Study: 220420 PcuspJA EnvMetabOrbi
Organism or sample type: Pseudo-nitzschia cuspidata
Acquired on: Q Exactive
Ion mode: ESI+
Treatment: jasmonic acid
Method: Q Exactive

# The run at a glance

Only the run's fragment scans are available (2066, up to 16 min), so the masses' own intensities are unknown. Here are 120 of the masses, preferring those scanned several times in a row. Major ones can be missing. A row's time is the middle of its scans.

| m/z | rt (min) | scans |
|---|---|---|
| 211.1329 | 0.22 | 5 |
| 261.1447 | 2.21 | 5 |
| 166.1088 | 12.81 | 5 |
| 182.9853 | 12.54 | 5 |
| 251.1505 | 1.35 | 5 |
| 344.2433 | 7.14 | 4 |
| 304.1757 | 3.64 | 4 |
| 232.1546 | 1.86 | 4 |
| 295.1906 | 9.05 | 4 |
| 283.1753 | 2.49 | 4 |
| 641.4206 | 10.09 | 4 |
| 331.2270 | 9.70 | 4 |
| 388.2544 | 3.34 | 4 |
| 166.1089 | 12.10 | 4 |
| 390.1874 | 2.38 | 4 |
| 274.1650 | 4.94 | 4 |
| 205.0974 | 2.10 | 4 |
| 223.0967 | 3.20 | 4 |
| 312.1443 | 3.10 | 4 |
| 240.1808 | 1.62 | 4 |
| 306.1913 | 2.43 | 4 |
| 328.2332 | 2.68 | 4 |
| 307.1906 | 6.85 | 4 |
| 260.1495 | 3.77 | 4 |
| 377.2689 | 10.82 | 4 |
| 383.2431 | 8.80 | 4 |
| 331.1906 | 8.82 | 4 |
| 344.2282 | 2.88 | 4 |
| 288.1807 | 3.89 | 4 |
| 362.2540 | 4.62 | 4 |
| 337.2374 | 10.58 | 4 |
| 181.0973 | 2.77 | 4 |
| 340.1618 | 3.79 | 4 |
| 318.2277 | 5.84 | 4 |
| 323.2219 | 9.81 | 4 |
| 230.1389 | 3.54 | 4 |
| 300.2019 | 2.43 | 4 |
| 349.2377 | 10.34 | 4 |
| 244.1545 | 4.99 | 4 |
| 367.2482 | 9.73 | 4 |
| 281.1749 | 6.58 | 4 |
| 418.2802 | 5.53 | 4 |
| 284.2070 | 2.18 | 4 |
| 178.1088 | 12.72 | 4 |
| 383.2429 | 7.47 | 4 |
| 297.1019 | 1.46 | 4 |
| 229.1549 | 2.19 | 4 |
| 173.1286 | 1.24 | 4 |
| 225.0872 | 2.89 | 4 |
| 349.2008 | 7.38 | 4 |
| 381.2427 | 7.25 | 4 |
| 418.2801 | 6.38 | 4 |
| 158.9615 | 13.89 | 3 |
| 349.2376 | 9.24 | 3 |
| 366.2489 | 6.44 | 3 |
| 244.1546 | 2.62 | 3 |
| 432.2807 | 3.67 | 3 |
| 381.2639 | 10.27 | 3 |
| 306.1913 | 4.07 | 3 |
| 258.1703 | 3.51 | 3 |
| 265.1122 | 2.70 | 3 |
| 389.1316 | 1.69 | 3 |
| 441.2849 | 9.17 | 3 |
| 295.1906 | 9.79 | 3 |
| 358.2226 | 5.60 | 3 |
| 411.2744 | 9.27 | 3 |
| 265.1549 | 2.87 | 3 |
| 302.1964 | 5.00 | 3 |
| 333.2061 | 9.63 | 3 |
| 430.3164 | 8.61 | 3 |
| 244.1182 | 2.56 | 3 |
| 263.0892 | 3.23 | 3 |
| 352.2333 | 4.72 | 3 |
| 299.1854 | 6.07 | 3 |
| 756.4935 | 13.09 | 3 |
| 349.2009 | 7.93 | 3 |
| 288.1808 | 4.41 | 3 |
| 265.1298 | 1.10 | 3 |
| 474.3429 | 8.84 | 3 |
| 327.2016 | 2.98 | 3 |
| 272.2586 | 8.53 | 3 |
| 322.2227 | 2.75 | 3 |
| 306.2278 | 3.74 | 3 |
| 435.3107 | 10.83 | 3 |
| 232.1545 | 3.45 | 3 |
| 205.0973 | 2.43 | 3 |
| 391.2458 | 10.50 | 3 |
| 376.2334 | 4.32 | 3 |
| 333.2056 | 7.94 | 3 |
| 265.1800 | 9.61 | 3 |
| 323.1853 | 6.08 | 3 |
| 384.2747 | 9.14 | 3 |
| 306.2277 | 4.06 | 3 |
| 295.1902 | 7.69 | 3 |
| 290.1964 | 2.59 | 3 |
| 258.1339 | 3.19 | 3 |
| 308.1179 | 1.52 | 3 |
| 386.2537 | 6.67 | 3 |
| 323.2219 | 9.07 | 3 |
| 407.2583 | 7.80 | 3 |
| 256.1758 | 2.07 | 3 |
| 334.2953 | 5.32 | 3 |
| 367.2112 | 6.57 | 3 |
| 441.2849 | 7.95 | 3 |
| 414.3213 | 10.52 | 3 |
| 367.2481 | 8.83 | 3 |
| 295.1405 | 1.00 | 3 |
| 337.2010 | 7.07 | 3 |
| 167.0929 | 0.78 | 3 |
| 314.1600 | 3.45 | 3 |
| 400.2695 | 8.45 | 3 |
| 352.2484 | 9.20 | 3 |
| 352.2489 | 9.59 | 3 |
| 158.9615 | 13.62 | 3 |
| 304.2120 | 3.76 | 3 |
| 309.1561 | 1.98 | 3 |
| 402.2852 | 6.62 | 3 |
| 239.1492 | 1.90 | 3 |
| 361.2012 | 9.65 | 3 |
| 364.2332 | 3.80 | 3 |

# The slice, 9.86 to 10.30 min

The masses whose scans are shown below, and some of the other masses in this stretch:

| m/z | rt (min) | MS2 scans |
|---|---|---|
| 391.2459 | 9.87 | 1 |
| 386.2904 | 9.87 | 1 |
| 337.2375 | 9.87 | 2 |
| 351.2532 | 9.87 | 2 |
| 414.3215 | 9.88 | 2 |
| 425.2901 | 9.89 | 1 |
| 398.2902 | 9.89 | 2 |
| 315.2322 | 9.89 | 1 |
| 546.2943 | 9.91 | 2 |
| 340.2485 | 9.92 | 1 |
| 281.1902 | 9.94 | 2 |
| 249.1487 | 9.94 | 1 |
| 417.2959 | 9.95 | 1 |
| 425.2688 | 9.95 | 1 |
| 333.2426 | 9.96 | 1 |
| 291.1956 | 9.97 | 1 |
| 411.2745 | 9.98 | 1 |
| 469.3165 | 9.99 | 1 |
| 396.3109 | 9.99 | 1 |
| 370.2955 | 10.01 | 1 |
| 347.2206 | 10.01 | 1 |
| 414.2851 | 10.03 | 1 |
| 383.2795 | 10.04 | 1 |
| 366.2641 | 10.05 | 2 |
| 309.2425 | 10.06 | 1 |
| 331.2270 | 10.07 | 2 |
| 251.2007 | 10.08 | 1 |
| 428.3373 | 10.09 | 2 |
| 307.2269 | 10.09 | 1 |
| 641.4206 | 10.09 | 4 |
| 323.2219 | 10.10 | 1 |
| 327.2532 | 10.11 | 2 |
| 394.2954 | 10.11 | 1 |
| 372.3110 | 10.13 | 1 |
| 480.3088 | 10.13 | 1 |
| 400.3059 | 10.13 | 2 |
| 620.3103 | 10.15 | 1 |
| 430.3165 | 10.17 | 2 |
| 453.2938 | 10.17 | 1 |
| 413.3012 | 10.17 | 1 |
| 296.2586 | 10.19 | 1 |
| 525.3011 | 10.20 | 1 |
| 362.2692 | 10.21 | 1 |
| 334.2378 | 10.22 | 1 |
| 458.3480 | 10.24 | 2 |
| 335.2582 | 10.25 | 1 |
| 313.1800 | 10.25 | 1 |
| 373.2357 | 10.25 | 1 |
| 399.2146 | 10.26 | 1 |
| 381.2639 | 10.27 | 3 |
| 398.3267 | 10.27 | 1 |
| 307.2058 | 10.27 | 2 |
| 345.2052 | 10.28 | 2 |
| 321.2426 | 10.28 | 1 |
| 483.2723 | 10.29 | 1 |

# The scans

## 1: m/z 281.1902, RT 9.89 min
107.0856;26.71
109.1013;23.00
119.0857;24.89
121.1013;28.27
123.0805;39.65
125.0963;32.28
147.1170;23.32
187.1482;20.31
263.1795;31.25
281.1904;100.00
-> The ion is C20H25O+. Estimated probability 1.00.
Annotated peaks:
107.0856: C8H11+
109.1013: C8H13+
119.0857: C9H11+
125.0963: C8H13O+
147.1170: C11H15+
187.1482: C14H19+ (loss of C6H6O)
263.1795: C20H23+ (loss of H2O)
281.1904: C20H25O+ (precursor)

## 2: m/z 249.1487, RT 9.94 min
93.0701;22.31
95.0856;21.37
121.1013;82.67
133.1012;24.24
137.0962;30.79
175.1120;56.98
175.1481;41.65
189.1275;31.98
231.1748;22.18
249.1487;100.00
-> The ion is C15H21O3+. Estimated probability 0.99.
Annotated peaks:
93.0701: C7H9+
95.0856: C7H11+
175.1120: C12H15O+ (loss of C3H6O2)
175.1481: C13H19+ (loss of C2H2O3)
189.1275: C13H17O+ (loss of C2H4O2)
249.1487: C15H21O3+ (precursor)

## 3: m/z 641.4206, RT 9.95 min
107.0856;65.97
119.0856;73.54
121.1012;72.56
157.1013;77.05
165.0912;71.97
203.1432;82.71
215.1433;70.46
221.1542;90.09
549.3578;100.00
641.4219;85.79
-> The ion is C42H57O5+. Estimated probability 0.95.
Annotated peaks:
107.0856: C8H11+
119.0856: C9H11+
157.1013: C12H13+
165.0912: C10H13O2+
203.1432: C14H19O+
215.1433: C15H19O+
221.1542: C14H21O2+
549.3578: C35H49O5+ (loss of C7H8)
641.4219: C42H57O5+ (precursor)
Ranked candidates for C42H58O6 [M+H-H2O]+:
0.23 Fucoxanthin, CC(=O)OC1CC(C)(C)C(=C=CC(C)=CC=CC(C)=CC=CC=C(C)C=CC=C(C)C(=O)CC23OC2(C)CC(O)CC3(C)C)C(C)(O)C1
0.77 none of these

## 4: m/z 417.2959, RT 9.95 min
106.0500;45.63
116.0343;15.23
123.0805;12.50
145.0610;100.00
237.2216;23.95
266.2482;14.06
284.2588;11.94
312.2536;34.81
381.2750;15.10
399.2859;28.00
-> C21H41N2O6+; most likely C21H40N2O6 as [M+H]+. No structure assigned. Estimated probability 0.97.
Annotated peaks:
106.0500: C3H8NO3+
116.0343: C4H6NO3+
145.0610: C5H9N2O3+
237.2216: C16H29O+
266.2482: C17H32NO+
284.2588: C17H34NO2+
312.2536: C18H34NO3+
381.2750: C21H37N2O4+ (loss of 2 H2O)
399.2859: C21H39N2O5+ (loss of H2O)
Ranked candidates for C21H40N2O6 [M+H]+:
0.15 CCCCCCCCCCCCCC(O)CC(=O)NCC(=O)NC(CO)C(=O)O (in silico)
0.06 CC(C)CCCCCCCCCCC(O)CC(=O)NCC(=O)NC(CO)C(=O)O (in silico)
0.79 none of these

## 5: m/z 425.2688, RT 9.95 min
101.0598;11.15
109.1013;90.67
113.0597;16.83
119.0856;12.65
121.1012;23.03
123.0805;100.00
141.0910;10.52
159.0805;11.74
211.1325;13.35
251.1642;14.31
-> Ion formula probably C27H37O4+. Estimated probability 0.81.
Annotated peaks:
101.0598: C5H9O2+
109.1013: C8H13+
113.0597: C6H9O2+
119.0856: C9H11+
141.0910: C8H13O2+
159.0805: C11H11O+
211.1325: C12H19O3+
251.1642: C15H23O3+

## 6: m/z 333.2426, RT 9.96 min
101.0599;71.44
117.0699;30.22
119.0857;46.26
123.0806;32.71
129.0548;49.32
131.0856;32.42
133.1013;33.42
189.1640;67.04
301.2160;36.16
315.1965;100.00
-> The ion is C21H33O3+. Estimated probability 1.00.
Annotated peaks:
101.0599: C5H9O2+
117.0699: C9H9+
119.0857: C9H11+
129.0548: C6H9O3+
131.0856: C10H11+
189.1640: C14H21+
301.2160: C20H29O2+ (loss of CH4O)

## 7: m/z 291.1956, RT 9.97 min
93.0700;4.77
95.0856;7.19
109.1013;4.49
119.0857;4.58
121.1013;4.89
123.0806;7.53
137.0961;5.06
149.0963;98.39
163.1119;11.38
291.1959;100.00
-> The ion is C18H27O3+. May be an in-source fragment. Estimated probability 1.00.
Annotated peaks:
93.0700: C7H9+
95.0856: C7H11+
109.1013: C8H13+
119.0857: C9H11+
149.0963: C10H13O+
163.1119: C11H15O+
291.1959: C18H27O3+ (precursor)

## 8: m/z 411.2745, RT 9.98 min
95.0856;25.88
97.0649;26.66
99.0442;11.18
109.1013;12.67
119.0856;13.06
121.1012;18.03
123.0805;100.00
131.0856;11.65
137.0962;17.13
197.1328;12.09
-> Ion formula probably C23H39O6+. Estimated probability 0.61.
Annotated peaks:
95.0856: C7H11+
97.0649: C6H9O+
99.0442: C5H7O2+
109.1013: C8H13+
119.0856: C9H11+
131.0856: C10H11+
197.1328: C15H17+

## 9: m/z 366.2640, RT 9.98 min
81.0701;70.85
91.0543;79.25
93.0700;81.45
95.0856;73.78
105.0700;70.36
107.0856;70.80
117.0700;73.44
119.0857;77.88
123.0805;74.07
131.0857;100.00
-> Level 3: related to the [M+NH4]+ ion of 7-hydroxy-1,4a-dimethyl-9-oxo-7-propan-2-yl-2,3,4,4b,5,6,10,10a-octahydrophenanthrene-1-carboxylic acid, CC(C)C1(O)C=C2C(=O)CC3C(C)(C(=O)O)CCCC3(C)C2CC1, with +CH2 (+14.0157 Da). Likely C21H32O4, observed as [M+NH4]+. The scaffold is a hypothesis.
Annotated peaks:
81.0701: C6H9+
91.0543: C7H7+
93.0700: C7H9+
95.0856: C7H11+
105.0700: C8H9+
107.0856: C8H11+
117.0700: C9H9+
119.0857: C9H11+
131.0857: C10H11+

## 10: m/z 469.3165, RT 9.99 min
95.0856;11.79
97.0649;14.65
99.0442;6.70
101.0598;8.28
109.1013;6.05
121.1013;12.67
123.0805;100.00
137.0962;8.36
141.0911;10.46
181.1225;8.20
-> Ion formula probably C26H45O7+. Estimated probability 0.65.
Annotated peaks:
95.0856: C7H11+
97.0649: C6H9O+
99.0442: C5H7O2+
101.0598: C5H9O2+
109.1013: C8H13+
141.0911: C8H13O2+
181.1225: C11H17O2+

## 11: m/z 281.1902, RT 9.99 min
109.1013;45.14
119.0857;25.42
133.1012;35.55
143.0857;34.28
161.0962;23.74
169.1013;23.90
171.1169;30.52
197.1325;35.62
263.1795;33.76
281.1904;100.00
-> The ion is C20H25O+. Estimated probability 1.00.
Annotated peaks:
109.1013: C8H13+
119.0857: C9H11+
143.0857: C11H11+
161.0962: C11H13O+
169.1013: C13H13+
171.1169: C13H15+
197.1325: C15H17+ (loss of C5H8O)
263.1795: C20H23+ (loss of H2O)
281.1904: C20H25O+ (precursor)

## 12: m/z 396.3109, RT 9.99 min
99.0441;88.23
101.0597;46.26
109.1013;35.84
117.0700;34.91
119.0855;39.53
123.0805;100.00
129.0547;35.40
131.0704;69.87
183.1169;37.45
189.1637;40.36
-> Ion formula probably C23H42NO4+. Estimated probability 0.78.
Annotated peaks:
99.0441: C5H7O2+
101.0597: C5H9O2+
109.1013: C8H13+
117.0700: C9H9+
119.0855: C9H11+
129.0547: C6H9O3+
131.0704: C6H11O3+
183.1169: C14H15+
189.1637: C14H21+

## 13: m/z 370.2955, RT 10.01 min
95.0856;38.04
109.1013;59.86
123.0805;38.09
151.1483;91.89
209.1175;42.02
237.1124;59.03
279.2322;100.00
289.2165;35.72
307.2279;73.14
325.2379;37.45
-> C21H40NO4+; most likely C21H36O4 as [M+NH4]+. No structure assigned. Estimated probability 0.84.
Annotated peaks:
95.0856: C7H11+
109.1013: C8H13+
151.1483: C11H19+
279.2322: C18H31O2+ (loss of C3H9NO2)
289.2165: C19H29O2+
307.2279: C19H31O3+
325.2379: C19H33O4+ (loss of C2H7N)

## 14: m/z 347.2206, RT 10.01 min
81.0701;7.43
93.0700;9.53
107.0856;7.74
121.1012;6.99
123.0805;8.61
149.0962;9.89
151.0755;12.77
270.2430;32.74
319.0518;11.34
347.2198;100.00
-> Small ions: 151.0755 C9H11O2+, 149.0962 C10H13O+, 107.0856 C8H11+, 93.0700 C7H9+, 81.0701 C6H9+. No confident formula. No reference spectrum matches.

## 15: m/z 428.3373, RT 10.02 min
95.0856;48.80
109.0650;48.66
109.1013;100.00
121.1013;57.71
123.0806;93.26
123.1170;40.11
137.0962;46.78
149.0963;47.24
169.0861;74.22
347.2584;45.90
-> The ion is C24H46NO5+. Estimated probability 0.99.
Annotated peaks:
95.0856: C7H11+
109.0650: C7H9O+
109.1013: C8H13+
123.1170: C9H15+
149.0963: C10H13O+
169.0861: C9H13O3+
347.2584: C22H35O3+

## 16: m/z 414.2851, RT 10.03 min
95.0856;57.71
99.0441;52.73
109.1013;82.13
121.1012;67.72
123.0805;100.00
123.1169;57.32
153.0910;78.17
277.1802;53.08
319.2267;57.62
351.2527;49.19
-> Ion formula probably C22H40NO6+. Estimated probability 0.84.
Annotated peaks:
95.0856: C7H11+
99.0441: C5H7O2+
109.1013: C8H13+
123.1169: C9H15+
153.0910: C9H13O2+
319.2267: C20H31O3+
351.2527: C21H35O4+ (loss of CH5NO2)

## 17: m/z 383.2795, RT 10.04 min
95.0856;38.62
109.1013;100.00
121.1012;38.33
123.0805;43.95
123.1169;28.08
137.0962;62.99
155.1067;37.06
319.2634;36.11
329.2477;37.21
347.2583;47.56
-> The ion is C22H39O5+. Estimated probability 1.00.
Annotated peaks:
95.0856: C7H11+
109.1013: C8H13+
123.1169: C9H15+
155.1067: C9H15O2+
319.2634: C21H35O2+ (loss of CH2O2 + H2O)
329.2477: C22H33O2+ (loss of 3 H2O)
347.2583: C22H35O3+ (loss of 2 H2O)

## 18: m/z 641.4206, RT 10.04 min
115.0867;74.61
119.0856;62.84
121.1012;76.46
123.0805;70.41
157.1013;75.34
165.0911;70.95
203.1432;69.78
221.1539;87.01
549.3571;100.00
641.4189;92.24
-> The ion is C42H57O5+. Estimated probability 0.95.
Annotated peaks:
119.0856: C9H11+
157.1013: C12H13+
165.0911: C10H13O2+
203.1432: C14H19O+
221.1539: C14H21O2+
549.3571: C35H49O5+ (loss of C7H8)
641.4189: C42H57O5+ (precursor)
Ranked candidates for C42H58O6 [M+H-H2O]+:
0.23 Fucoxanthin, CC(=O)OC1CC(C)(C)C(=C=CC(C)=CC=CC(C)=CC=CC=C(C)C=CC=C(C)C(=O)CC23OC2(C)CC(O)CC3(C)C)C(C)(O)C1
0.77 none of these

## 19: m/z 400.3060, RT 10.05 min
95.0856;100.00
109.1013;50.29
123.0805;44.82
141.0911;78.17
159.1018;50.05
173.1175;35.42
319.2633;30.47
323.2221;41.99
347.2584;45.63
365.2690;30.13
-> C22H42NO5+; most likely C22H38O5 as [M+NH4]+. No structure assigned. Estimated probability 0.93.
Annotated peaks:
95.0856: C7H11+
109.1013: C8H13+
141.0911: C8H13O2+
159.1018: C8H15O3+
173.1175: C9H17O3+
319.2633: C21H35O2+
323.2221: C19H31O4+
347.2584: C22H35O3+ (loss of 2 H2O + NH3)
365.2690: C22H37O4+ (loss of H2O + NH3)
Ranked candidates for C22H38O5 [M+NH4]+:
0.06 CCCC1OC(=O)C(C)=CC(C)C(O)C(C)CC(C)C(=O)C(C)C(O)C1C
0.05 CC1CC2OC2(C)CCCC(C)C(C)C(C)C(=O)C(C)(C)C(O)CC(=O)O1
0.89 none of these

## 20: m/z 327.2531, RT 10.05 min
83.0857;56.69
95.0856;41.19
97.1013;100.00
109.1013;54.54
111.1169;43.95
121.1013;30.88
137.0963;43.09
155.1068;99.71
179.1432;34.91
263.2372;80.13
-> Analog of FA 18:2; mass difference +46.0055, +CH2O2. So [M+H]+ of C19H34O4. The formula is firmer than the structure.
Annotated peaks:
83.0857: C6H11+
95.0856: C7H11+
97.1013: C7H13+
109.1013: C8H13+
111.1169: C8H15+
155.1068: C9H15O2+
179.1432: C12H19O+
263.2372: C18H31O+ (loss of CH2O2 + H2O)

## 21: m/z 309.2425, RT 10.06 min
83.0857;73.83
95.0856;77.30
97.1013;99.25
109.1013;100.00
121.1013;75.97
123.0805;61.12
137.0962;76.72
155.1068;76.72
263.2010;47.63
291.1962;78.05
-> The ion is C19H33O3+. Estimated probability 1.00.
Annotated peaks:
83.0857: C6H11+
95.0856: C7H11+
97.1013: C7H13+
109.1013: C8H13+
155.1068: C9H15O2+
263.2010: C17H27O2+ (loss of C2H6O)

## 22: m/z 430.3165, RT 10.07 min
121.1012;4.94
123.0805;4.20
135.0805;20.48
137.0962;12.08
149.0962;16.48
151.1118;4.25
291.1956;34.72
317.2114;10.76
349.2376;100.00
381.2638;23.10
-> C23H44NO6+; most likely C23H40O6 as [M+NH4]+. No structure assigned. Estimated probability 0.98.
Annotated peaks:
135.0805: C9H11O+
149.0962: C10H13O+
151.1118: C10H15O+
317.2114: C20H29O3+
349.2376: C21H33O4+
381.2638: C22H37O5+

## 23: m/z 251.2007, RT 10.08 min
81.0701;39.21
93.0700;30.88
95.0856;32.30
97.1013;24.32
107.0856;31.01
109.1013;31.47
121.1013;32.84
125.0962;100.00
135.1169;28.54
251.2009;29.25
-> The ion is C16H27O2+. Estimated probability 1.00.
Annotated peaks:
81.0701: C6H9+
93.0700: C7H9+
95.0856: C7H11+
97.1013: C7H13+
107.0856: C8H11+
109.1013: C8H13+
125.0962: C8H13O+
135.1169: C10H15+
251.2009: C16H27O2+ (precursor)

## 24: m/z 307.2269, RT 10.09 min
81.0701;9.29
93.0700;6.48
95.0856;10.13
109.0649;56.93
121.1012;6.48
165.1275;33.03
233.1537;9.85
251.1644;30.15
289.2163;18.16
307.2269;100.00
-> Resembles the [M+H]+ spectrum of FA 18:3 (m/z 279.2319); the precursor differs by +CO. So [M+H]+ of C19H30O3. Treat the relationship as a lead only.
Annotated peaks:
81.0701: C6H9+
93.0700: C7H9+
95.0856: C7H11+
109.0649: C7H9O+
165.1275: C11H17O+
251.1644: C15H23O3+ (loss of C4H8)
289.2163: C19H29O2+ (loss of H2O)
307.2269: C19H31O3+ (precursor)

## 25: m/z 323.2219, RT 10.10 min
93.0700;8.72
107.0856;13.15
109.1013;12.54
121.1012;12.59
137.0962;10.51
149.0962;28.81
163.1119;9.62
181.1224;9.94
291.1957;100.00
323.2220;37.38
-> The ion is C19H31O4+. Estimated probability 1.00.
Annotated peaks:
93.0700: C7H9+
107.0856: C8H11+
109.1013: C8H13+
149.0962: C10H13O+
163.1119: C11H15O+
181.1224: C11H17O2+
291.1957: C18H27O3+ (loss of CH4O)
323.2220: C19H31O4+ (precursor)

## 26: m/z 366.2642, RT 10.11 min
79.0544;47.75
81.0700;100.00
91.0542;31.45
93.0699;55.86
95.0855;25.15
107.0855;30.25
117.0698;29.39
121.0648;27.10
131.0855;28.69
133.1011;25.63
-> The ion is C21H36NO4+. Estimated probability 1.00.
Annotated peaks:
79.0544: C6H7+
81.0700: C6H9+
91.0542: C7H7+
93.0699: C7H9+
95.0855: C7H11+
107.0855: C8H11+
117.0698: C9H9+
121.0648: C8H9O+
131.0855: C10H11+

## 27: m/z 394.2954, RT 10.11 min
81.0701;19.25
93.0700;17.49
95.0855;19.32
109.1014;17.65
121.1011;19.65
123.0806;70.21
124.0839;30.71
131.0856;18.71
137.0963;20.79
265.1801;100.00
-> The ion is C23H40NO4+. Estimated probability 0.96.
Annotated peaks:
81.0701: C6H9+
93.0700: C7H9+
95.0855: C7H11+
109.1014: C8H13+
131.0856: C10H11+
265.1801: C16H25O3+

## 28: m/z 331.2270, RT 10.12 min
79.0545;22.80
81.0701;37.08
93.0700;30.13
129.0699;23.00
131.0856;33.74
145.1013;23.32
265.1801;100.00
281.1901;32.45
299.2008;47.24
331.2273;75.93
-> The ion is C21H31O3+. Estimated probability 1.00.
Annotated peaks:
79.0545: C6H7+
81.0701: C6H9+
93.0700: C7H9+
129.0699: C10H9+
131.0856: C10H11+
145.1013: C11H13+
265.1801: C16H25O3+ (loss of C5H6)
281.1901: C20H25O+
299.2008: C20H27O2+ (loss of CH4O)
331.2273: C21H31O3+ (precursor)

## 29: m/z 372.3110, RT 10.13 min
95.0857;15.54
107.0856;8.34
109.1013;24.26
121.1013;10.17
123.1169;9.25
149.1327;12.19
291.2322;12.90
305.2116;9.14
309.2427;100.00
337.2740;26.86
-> C21H42NO4+; most likely C21H38O4 as [M+NH4]+. No structure assigned. Estimated probability 0.97.
Annotated peaks:
95.0857: C7H11+
107.0856: C8H11+
109.1013: C8H13+
123.1169: C9H15+
149.1327: C11H17+
291.2322: C19H31O2+
309.2427: C19H33O3+
337.2740: C21H37O3+ (loss of H2O + NH3)

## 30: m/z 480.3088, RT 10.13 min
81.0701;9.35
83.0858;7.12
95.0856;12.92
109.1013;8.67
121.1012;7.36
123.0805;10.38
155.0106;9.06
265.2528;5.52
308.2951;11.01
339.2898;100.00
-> lysophosphatidylethanolamine; LPE 18:1; C23H46NO7P; [M+H]+.
Annotated peaks:
81.0701: C6H9+
83.0858: C6H11+
95.0856: C7H11+
109.1013: C8H13+
155.0106: C3H8O5P+
265.2528: C18H33O+
308.2951: C20H38NO+
339.2898: C21H39O3+

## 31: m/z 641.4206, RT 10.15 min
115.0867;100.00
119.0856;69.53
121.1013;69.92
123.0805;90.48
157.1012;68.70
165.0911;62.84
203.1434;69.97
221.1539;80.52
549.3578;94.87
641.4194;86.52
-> The ion is C42H57O5+. Estimated probability 0.95.
Annotated peaks:
119.0856: C9H11+
157.1012: C12H13+
165.0911: C10H13O2+
203.1434: C14H19O+
221.1539: C14H21O2+
549.3578: C35H49O5+ (loss of C7H8)
641.4194: C42H57O5+ (precursor)
Ranked candidates for C42H58O6 [M+H-H2O]+:
0.23 Fucoxanthin, CC(=O)OC1CC(C)(C)C(=C=CC(C)=CC=CC(C)=CC=CC=C(C)C=CC=C(C)C(=O)CC23OC2(C)CC(O)CC3(C)C)C(C)(O)C1
0.77 none of these

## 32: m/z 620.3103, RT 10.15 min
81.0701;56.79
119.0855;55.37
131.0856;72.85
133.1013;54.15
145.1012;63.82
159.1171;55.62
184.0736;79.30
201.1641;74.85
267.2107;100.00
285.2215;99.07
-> Small ions: 145.1012 C11H13+, 131.0856 C10H11+, 119.0855 C9H11+, 81.0701 C6H9+. No confident formula. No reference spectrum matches.

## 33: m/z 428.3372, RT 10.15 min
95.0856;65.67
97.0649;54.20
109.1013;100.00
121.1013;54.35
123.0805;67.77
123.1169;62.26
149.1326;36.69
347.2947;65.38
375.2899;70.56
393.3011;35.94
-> C24H46NO5+; most likely C24H42O5 as [M+NH4]+. No structure assigned. Estimated probability 0.97.
Annotated peaks:
95.0856: C7H11+
97.0649: C6H9O+
109.1013: C8H13+
123.1169: C9H15+
149.1326: C11H17+
347.2947: C23H39O2+
375.2899: C24H39O3+ (loss of 2 H2O + NH3)
393.3011: C24H41O4+ (loss of H2O + NH3)

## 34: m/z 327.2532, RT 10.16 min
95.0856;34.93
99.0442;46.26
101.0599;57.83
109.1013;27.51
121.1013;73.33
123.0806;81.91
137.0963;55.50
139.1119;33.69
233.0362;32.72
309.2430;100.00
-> C19H35O4+; most likely C19H34O4 as [M+H]+. No structure assigned. Estimated probability 0.83.
Annotated peaks:
95.0856: C7H11+
99.0442: C5H7O2+
101.0599: C5H9O2+
109.1013: C8H13+
139.1119: C9H15O+
309.2430: C19H33O3+ (loss of H2O)

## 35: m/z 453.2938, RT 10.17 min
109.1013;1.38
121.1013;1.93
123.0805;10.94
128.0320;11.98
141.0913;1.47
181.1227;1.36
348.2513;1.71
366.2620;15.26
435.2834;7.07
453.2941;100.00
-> C22H42N2NaO6+; most likely C22H42N2O6 as [M+Na]+. No structure assigned. Estimated probability 0.94.
Annotated peaks:
109.1013: C8H13+
128.0320: C3H7NNaO3+
141.0913: C8H13O2+
181.1227: C11H17O2+
348.2513: C19H35NNaO3+
366.2620: C19H37NNaO4+ (loss of C3H5NO2)
435.2834: C22H40N2NaO5+ (loss of H2O)
453.2941: C22H42N2NaO6+ (precursor)

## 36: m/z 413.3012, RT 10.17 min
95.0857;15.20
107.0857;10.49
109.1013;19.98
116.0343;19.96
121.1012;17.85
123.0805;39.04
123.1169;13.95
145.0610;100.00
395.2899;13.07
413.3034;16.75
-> Formula C22H40N2O5 ([M+H]+), rings plus double bonds: 4. No structure assigned.
Annotated peaks:
95.0857: C7H11+
107.0857: C8H11+
109.1013: C8H13+
116.0343: C4H6NO3+
123.1169: C9H15+
145.0610: C5H9N2O3+
395.2899: C22H39N2O4+ (loss of H2O)
413.3034: C22H41N2O5+ (precursor)

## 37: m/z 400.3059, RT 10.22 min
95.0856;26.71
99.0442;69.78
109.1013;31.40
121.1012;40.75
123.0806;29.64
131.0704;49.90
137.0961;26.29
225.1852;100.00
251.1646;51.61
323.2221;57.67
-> C22H42NO5+; most likely C22H38O5 as [M+NH4]+. No structure assigned. Estimated probability 0.78.
Annotated peaks:
95.0856: C7H11+
99.0442: C5H7O2+
109.1013: C8H13+
131.0704: C6H11O3+
225.1852: C14H25O2+
323.2221: C19H31O4+

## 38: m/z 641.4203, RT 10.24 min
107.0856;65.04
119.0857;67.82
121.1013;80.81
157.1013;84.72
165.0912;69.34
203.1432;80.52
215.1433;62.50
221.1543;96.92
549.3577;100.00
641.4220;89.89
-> The ion is C42H57O5+. Estimated probability 0.95.
Annotated peaks:
107.0856: C8H11+
119.0857: C9H11+
157.1013: C12H13+
165.0912: C10H13O2+
203.1432: C14H19O+
215.1433: C15H19O+
221.1543: C14H21O2+
549.3577: C35H49O5+ (loss of C7H8)
641.4220: C42H57O5+ (precursor)
Ranked candidates for C42H58O6 [M+H-H2O]+:
0.23 Fucoxanthin, CC(=O)OC1CC(C)(C)C(=C=CC(C)=CC=CC(C)=CC=CC=C(C)C=CC=C(C)C(=O)CC23OC2(C)CC(O)CC3(C)C)C(C)(O)C1
0.77 none of these

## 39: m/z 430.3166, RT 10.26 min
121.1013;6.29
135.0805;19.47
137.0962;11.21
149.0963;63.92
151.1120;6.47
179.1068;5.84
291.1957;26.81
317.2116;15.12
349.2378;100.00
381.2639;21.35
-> C23H44NO6+; most likely C23H40O6 as [M+NH4]+. No structure assigned. Estimated probability 0.98.
Annotated peaks:
135.0805: C9H11O+
149.0963: C10H13O+
151.1120: C10H15O+
179.1068: C11H15O2+
317.2116: C20H29O3+
349.2378: C21H33O4+
381.2639: C22H37O5+

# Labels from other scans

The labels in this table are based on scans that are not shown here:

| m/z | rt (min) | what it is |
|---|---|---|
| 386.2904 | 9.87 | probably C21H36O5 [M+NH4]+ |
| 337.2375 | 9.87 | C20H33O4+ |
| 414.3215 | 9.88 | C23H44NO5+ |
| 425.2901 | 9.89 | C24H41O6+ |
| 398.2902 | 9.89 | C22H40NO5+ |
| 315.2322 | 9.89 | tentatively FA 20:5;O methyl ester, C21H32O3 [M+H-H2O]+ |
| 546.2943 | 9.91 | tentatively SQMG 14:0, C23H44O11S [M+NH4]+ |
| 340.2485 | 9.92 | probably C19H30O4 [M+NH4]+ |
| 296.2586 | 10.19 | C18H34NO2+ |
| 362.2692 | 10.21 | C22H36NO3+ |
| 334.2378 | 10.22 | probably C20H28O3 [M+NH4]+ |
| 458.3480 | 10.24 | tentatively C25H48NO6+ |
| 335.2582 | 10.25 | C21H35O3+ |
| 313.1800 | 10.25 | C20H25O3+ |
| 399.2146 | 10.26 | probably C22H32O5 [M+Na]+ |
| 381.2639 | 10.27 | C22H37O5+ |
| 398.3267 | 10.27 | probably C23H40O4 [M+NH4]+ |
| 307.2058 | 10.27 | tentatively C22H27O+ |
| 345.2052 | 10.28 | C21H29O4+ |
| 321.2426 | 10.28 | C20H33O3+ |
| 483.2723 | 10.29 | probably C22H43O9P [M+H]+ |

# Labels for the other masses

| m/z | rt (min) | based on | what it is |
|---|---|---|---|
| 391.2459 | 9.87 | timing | probably [M+Na]+ of the molecule that gives 386.2904 (C21H36O5) |
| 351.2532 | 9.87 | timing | probably [M+H-H2O]+ of the molecule that gives 386.2904 (C21H36O5) |
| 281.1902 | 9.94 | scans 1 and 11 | C20H25O+ |
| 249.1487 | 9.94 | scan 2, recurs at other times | C15H21O3+ (perhaps background, or a peak's tail) |
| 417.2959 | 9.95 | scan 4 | probably C21H40N2O6 [M+H]+ |
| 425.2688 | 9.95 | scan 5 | tentatively C27H37O4+ |
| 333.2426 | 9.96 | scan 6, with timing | probably [M+H]+ of the molecule that gives 315.2322 (tentatively FA 20:5;O methyl ester) |
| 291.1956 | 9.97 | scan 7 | C18H27O3+ |
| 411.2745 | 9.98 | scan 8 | tentatively C23H39O6+ |
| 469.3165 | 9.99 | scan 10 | tentatively C26H45O7+ |
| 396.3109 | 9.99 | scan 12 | tentatively C23H42NO4+ |
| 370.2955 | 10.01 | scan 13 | probably C21H36O4 [M+NH4]+ |
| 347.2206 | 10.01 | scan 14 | no label |
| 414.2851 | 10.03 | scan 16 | tentatively C22H40NO6+ |
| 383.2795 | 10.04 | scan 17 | C22H39O5+ |
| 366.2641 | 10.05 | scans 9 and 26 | probably C21H32O4 [M+NH4]+ |
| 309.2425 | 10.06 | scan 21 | C19H33O3+ |
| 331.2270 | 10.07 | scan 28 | C21H31O3+ |
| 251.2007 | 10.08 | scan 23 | C16H27O2+ |
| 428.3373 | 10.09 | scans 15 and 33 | probably C24H42O5 [M+NH4]+ |
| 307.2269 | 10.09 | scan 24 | probably C19H30O3 [M+H]+ |
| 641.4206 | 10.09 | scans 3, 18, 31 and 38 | C42H57O5+ |
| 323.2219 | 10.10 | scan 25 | C19H31O4+ |
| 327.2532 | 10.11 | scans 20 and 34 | probably C19H34O4 [M+H]+ |
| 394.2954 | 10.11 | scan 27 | C23H40NO4+ |
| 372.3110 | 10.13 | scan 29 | probably C21H38O4 [M+NH4]+ |
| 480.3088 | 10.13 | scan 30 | LPE 18:1, C23H46NO7P [M+H]+ |
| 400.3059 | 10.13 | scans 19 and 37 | probably C22H38O5 [M+NH4]+ |
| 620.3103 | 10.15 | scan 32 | no label |
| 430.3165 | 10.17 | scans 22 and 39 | probably C23H40O6 [M+NH4]+ |
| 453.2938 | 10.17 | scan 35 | probably C22H42N2O6 [M+Na]+ |
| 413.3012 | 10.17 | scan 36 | probably C22H40N2O5 [M+H]+ |
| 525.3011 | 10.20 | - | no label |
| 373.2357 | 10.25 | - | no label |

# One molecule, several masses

- At 9.87 min, 3 masses probably come from one molecule, C21H36O5: 386.2904 [M+NH4]+, 391.2459 [M+Na]+ and 351.2532 [M+H-H2O]+.
- At 9.89 min, 2 masses probably come from one molecule, tentatively FA 20:5;O methyl ester (C21H32O3): 315.2322 [M+H-H2O]+ and 333.2426 [M+H]+.